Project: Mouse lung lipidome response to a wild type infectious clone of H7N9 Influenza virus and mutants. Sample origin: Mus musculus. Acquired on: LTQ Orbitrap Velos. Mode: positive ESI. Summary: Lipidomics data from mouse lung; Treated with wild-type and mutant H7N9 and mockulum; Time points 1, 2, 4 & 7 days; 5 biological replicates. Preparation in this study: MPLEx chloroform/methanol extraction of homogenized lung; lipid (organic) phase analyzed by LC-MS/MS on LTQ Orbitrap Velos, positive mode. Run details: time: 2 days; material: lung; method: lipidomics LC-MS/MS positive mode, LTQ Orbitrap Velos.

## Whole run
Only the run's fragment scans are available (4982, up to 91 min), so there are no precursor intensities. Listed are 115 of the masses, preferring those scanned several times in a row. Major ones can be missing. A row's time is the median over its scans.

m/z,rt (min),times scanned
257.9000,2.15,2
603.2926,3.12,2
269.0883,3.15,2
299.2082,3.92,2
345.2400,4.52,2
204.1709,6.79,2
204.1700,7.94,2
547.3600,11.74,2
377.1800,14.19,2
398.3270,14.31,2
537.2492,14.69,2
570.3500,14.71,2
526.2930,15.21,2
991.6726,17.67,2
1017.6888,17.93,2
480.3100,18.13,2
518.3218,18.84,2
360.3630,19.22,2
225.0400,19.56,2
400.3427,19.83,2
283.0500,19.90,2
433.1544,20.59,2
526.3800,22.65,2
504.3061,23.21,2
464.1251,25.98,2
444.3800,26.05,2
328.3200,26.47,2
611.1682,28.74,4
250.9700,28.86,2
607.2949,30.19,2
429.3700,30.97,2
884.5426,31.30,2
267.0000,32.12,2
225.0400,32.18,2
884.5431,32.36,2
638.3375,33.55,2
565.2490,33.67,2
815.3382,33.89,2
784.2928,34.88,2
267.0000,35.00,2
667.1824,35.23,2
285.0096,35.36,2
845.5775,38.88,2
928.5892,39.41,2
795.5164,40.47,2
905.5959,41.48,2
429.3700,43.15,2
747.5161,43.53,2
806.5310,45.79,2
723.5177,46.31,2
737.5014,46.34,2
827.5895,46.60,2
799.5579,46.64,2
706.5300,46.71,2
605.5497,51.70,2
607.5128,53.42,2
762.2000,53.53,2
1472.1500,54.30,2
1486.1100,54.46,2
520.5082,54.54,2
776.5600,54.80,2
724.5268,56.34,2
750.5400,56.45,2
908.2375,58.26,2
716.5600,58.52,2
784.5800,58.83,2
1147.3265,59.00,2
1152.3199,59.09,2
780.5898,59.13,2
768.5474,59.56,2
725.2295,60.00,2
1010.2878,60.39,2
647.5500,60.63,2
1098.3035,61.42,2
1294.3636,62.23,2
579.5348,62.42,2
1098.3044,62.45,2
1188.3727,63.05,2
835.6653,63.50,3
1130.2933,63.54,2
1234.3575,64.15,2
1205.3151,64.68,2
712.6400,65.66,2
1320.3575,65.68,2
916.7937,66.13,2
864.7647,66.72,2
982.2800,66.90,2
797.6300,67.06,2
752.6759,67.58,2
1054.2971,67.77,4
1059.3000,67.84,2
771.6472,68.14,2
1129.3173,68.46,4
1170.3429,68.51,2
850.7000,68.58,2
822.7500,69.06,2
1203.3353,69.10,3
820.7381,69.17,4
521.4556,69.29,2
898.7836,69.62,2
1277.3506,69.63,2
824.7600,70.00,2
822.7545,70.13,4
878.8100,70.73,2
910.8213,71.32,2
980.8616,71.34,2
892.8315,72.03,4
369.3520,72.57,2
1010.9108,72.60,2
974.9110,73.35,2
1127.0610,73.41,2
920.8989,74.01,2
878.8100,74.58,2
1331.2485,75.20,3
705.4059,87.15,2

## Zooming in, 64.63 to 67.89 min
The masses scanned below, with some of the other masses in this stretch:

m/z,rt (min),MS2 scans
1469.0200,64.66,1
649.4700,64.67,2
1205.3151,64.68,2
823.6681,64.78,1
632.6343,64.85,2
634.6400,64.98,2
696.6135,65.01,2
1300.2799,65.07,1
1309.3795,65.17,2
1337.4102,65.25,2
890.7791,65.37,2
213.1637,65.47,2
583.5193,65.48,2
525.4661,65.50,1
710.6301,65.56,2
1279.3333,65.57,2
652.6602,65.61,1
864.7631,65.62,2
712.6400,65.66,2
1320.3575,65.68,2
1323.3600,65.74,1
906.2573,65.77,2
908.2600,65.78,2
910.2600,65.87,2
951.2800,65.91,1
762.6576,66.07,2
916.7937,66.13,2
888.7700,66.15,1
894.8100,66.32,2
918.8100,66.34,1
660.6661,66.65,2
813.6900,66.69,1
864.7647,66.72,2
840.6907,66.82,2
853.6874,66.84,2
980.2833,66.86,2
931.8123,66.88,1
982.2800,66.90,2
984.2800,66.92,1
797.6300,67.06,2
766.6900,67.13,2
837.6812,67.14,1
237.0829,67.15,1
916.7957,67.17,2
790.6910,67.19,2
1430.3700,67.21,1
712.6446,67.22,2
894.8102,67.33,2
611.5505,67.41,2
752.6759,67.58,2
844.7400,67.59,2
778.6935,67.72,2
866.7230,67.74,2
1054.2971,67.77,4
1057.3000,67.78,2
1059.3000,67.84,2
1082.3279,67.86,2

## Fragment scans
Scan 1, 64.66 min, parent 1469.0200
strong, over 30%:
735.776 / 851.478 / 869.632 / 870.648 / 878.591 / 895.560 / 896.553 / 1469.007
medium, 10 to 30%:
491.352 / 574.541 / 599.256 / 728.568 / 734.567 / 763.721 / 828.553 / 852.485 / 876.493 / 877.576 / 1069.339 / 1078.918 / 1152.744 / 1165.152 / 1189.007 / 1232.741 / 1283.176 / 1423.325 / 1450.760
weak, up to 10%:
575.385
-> Best ion formula, uncertain: C81H148NO17P2+. A better scan would help confirm this. Much of the strong signal is not assigned to this ion.

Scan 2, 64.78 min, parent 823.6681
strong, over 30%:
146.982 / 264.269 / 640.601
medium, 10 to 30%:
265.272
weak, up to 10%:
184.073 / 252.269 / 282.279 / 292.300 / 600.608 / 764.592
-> Ion C46H93N2NaO6P+, likely [M+Na]+ of C46H93N2O6P; structure open. Estimated probability 0.90.
Annotated peaks:
- 146.982: C2H5NaO4P+
- 252.269: C17H34N+
- 264.269: C18H34N+
- 282.279: C18H36NO+
- 292.300: C20H38N+
- 764.592: C43H84NNaO6P+

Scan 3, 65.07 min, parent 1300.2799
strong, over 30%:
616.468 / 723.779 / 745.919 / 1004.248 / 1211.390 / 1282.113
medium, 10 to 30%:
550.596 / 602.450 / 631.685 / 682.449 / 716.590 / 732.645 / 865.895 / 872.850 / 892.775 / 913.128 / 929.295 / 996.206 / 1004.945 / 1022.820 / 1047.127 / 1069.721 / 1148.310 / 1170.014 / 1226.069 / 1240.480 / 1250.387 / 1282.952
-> Best ion formula, uncertain: C84H167N2O6+. Another ion of the same compound would help confirm this.

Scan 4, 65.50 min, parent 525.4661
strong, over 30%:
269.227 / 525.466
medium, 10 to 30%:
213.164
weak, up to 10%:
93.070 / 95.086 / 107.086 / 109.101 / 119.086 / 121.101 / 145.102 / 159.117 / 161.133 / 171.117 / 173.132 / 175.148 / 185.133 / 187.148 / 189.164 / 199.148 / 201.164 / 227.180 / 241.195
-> The ion is C36H61O2+. Estimated probability 1.00. Class: Prenol lipids.
Annotated peaks:
- 93.070: C7H9+
- 95.086: C7H11+
- 107.086: C8H11+
- 109.101: C8H13+
- 159.117: C12H15+
- 173.132: C13H17+
- 175.148: C13H19+
- 187.148: C14H19+
- 189.164: C14H21+
- 199.148: C15H19+
- 213.164: C16H21+
- 227.180: C17H23+
- 241.195: C18H25+
- 269.227: C20H29+
- 525.466: C36H61O2+ (precursor)

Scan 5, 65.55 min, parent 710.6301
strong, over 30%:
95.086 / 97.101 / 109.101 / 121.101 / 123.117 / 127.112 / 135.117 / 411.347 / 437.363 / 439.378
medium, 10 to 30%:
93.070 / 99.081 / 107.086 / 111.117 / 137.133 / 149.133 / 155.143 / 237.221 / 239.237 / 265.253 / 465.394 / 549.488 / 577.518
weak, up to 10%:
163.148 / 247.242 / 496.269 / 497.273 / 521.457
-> Lipid: TG 40:1 (C43H80O6, [M+NH4]+).
Annotated peaks:
- 93.070: C7H9+
- 95.086: C7H11+
- 97.101: C7H13+
- 99.081: C6H11O+
- 107.086: C8H11+
- 109.101: C8H13+
- 111.117: C8H15+
- 121.101: C9H13+
- 123.117: C9H15+
- 127.112: C8H15O+
- 135.117: C10H15+
- 137.133: C10H17+
- 149.133: C11H17+
- 155.143: C10H19O+
- 163.148: C12H19+
- 237.221: C16H29O+
- 239.237: C16H31O+
- 247.242: C18H31+
- 265.253: C18H33O+
- 411.347: C25H47O4+
- 437.363: C27H49O4+
- 439.378: C27H51O4+
- 465.394: C29H53O4+
- 521.457: C33H61O4+
- 549.488: C35H65O4+
- 577.518: C37H69O4+

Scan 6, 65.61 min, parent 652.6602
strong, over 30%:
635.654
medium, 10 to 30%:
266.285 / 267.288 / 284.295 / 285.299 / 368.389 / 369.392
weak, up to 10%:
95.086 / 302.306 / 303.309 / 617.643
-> The ion is C42H86NO3+.

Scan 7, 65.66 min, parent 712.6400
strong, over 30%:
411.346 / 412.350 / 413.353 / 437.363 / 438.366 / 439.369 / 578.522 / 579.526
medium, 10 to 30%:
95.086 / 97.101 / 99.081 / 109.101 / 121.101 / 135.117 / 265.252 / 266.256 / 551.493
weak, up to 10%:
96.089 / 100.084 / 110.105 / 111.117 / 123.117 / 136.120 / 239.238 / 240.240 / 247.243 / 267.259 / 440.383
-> Best ion formula, uncertain: C43H86NO6+.

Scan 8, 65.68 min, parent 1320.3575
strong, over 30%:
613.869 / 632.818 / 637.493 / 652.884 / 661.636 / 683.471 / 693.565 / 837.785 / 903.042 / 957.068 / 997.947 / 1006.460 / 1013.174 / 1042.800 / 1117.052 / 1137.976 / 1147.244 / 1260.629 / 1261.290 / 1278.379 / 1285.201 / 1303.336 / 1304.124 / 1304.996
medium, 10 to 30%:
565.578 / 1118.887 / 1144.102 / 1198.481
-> Mass differences fit NH3 to 1303.336, C3H9N to 1261.290. Formula: undetermined. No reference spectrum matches.

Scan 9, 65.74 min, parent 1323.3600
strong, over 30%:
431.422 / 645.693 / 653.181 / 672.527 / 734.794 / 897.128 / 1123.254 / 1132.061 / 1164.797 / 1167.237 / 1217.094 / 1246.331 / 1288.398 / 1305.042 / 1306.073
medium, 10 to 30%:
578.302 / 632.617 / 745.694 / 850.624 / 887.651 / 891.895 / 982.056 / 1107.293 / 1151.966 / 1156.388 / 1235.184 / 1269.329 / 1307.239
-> Best ion formula, uncertain: C65H61Cl2N10O17+. Another ion of the same compound would help confirm this. Much of the strong signal is not assigned to this ion.

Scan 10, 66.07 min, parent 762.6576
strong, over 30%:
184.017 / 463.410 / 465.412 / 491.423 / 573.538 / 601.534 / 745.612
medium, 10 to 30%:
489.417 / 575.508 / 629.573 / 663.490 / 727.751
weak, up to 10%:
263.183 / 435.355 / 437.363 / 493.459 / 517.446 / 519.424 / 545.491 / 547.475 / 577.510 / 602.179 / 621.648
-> The ion is C47H88NO6+. A better scan would help confirm this.

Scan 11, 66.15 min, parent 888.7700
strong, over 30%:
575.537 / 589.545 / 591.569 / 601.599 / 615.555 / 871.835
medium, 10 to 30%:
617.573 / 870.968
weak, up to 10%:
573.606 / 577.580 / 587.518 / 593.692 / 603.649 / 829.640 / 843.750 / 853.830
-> Best ion formula, uncertain: C55H102NO7+. Estimated probability 0.85. Class: Glycerolipids. A better scan would help confirm this.
Annotated peaks:
- 589.545: C38H71NO3+•
- 591.569: C39H75O3+
- 615.555: C37H75O6+
- 617.573: C37H77O6+

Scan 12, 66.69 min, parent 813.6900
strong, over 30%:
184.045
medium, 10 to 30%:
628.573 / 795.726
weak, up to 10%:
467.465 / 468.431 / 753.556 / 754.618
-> Best ion formula, uncertain: C47H94N2O6P+.

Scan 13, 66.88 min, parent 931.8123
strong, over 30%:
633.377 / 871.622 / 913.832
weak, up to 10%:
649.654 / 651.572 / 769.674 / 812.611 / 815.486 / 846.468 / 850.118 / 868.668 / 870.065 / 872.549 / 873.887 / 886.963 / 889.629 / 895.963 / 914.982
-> Best ion formula, uncertain: C62H107O5+. Much of the strong signal is not assigned to this ion.

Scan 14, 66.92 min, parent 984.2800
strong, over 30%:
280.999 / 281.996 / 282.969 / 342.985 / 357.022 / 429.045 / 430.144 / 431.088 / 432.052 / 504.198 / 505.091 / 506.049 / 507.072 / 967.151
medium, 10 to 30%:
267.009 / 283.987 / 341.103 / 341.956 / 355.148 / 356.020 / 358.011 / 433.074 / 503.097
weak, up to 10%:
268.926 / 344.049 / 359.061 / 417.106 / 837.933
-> Reads as siloxane background ion. A better scan would help confirm this. Estimated probability 0.93.

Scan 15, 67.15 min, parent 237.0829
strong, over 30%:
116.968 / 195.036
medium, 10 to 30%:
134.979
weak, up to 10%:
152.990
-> Reads as inorganic or metal-containing ion. Estimated probability 0.93.

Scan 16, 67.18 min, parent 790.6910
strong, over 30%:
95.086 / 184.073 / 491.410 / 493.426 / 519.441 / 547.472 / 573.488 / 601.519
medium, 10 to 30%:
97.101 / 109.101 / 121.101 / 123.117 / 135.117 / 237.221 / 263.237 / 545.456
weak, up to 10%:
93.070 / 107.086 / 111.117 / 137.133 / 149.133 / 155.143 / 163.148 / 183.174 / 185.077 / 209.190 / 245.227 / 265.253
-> triacylglycerol; TG 46:3; C49H88O6; [M+NH4]+.
Annotated peaks:
- 93.070: C7H9+
- 95.086: C7H11+
- 97.101: C7H13+
- 107.086: C8H11+
- 109.101: C8H13+
- 111.117: C8H15+
- 121.101: C9H13+
- 123.117: C9H15+
- 135.117: C10H15+
- 137.133: C10H17+
- 149.133: C11H17+
- 155.143: C10H19O+
- 163.148: C12H19+
- 183.174: C12H23O+
- 209.190: C14H25O+
- 237.221: C16H29O+
- 245.227: C18H29+
- 263.237: C18H31O+
- 265.253: C18H33O+
- 491.410: C31H55O4+
- 493.426: C31H57O4+
- 519.441: C33H59O4+
- 545.456: C35H61O4+
- 547.472: C35H63O4+
- 573.488: C37H65O4+
- 601.519: C39H69O4+

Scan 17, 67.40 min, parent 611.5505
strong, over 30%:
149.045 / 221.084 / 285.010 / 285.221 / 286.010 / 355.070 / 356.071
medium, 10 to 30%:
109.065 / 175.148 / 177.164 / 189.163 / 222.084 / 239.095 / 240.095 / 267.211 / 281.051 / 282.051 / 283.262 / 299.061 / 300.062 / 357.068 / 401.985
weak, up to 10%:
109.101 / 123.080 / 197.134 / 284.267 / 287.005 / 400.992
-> Fragments with one fitting formula: 109.101 C8H13+, 109.065 C7H9O+. Formula: undetermined. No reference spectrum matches.

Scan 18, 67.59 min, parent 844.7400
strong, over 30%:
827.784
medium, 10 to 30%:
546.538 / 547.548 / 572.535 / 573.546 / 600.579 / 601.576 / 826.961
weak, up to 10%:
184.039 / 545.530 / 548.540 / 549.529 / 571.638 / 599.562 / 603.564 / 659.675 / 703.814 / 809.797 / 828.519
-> Best ion formula, uncertain: C53H98NO6+. Much of the strong signal is not assigned to this ion.

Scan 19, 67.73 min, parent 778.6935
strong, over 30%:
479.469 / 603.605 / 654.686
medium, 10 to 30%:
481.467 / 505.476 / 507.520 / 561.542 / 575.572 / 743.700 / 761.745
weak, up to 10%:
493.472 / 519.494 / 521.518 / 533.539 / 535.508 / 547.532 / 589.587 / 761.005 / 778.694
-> The ion is C48H92NO6+. A better scan would help confirm this.

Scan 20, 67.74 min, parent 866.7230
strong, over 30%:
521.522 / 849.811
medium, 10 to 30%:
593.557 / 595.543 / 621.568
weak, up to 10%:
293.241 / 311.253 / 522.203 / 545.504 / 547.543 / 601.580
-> Best ion formula, uncertain: C55H96NO6+.

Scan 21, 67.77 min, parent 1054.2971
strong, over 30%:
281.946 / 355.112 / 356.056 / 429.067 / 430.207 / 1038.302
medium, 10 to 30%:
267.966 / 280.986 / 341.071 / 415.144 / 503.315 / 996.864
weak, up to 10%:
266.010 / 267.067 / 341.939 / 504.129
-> Reads as siloxane background ion. A better scan would help confirm this. Estimated probability 0.93.

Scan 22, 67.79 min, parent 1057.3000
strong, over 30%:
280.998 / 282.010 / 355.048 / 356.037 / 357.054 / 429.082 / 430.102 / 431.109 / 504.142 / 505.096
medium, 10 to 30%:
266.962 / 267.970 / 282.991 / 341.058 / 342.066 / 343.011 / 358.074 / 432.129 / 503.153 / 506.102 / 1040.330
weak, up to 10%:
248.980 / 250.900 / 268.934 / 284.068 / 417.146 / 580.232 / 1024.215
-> Reads as siloxane background ion. A better scan would help confirm this. Estimated probability 0.93.

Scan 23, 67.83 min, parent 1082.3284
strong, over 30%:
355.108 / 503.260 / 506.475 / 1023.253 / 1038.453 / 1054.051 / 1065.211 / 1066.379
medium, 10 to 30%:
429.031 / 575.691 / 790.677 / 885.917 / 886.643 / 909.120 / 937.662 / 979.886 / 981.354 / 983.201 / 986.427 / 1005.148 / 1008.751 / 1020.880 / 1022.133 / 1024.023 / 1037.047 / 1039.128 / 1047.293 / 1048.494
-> Mass differences fit H2O + NH3 to 1047.293, C3H9N to 1023.253. Formula: undetermined. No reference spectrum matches.

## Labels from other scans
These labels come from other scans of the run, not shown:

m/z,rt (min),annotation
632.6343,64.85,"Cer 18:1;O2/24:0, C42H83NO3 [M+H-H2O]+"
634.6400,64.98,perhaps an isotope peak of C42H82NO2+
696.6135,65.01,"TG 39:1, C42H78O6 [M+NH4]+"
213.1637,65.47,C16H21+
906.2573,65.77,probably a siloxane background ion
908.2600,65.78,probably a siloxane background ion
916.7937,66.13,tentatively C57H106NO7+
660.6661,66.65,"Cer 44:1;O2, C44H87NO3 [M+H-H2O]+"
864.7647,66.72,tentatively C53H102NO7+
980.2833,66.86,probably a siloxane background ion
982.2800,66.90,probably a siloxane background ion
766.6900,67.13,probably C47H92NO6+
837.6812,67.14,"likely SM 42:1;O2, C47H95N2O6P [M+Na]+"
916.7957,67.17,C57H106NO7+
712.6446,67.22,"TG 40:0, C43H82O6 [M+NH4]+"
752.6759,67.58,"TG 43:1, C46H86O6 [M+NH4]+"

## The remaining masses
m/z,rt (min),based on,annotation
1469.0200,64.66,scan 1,tentatively C81H148NO17P2+ (the spectrum may be mixed)
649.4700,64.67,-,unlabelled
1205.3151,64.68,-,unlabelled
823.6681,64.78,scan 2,probably C46H93N2O6P [M+Na]+
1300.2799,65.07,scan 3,tentatively C84H167N2O6+
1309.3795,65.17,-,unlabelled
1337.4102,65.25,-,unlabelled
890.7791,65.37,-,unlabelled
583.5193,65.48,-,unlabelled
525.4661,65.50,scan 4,C36H61O2+
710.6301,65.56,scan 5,"TG 40:1, C43H80O6 [M+NH4]+"
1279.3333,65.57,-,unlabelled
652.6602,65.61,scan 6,probably C42H86NO3+
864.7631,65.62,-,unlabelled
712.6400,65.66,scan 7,tentatively C43H86NO6+
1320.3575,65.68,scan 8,unlabelled
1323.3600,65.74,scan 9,tentatively C65H61Cl2N10O17+ (the spectrum may be mixed)
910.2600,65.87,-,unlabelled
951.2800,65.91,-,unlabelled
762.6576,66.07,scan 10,probably C47H88NO6+
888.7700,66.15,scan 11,tentatively C55H102NO7+
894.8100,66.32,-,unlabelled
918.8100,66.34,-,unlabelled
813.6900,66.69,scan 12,tentatively C47H94N2O6P+
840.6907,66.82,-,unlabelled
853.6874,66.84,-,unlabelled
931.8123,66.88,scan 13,tentatively C62H107O5+ (the spectrum may be mixed)
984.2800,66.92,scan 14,probably a siloxane background ion
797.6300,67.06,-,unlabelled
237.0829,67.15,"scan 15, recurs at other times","probably an inorganic or metal-containing ion (perhaps background, or a peak's tail)"
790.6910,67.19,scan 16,"TG 46:3, C49H88O6 [M+NH4]+"
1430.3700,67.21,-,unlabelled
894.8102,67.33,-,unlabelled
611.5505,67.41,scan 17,unlabelled
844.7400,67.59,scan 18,tentatively C53H98NO6+ (the spectrum may be mixed)
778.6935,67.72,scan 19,probably C48H92NO6+
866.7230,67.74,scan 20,tentatively C55H96NO6+
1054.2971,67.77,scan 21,probably a siloxane background ion
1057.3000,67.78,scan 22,probably a siloxane background ion
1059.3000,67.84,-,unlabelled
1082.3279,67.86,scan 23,unlabelled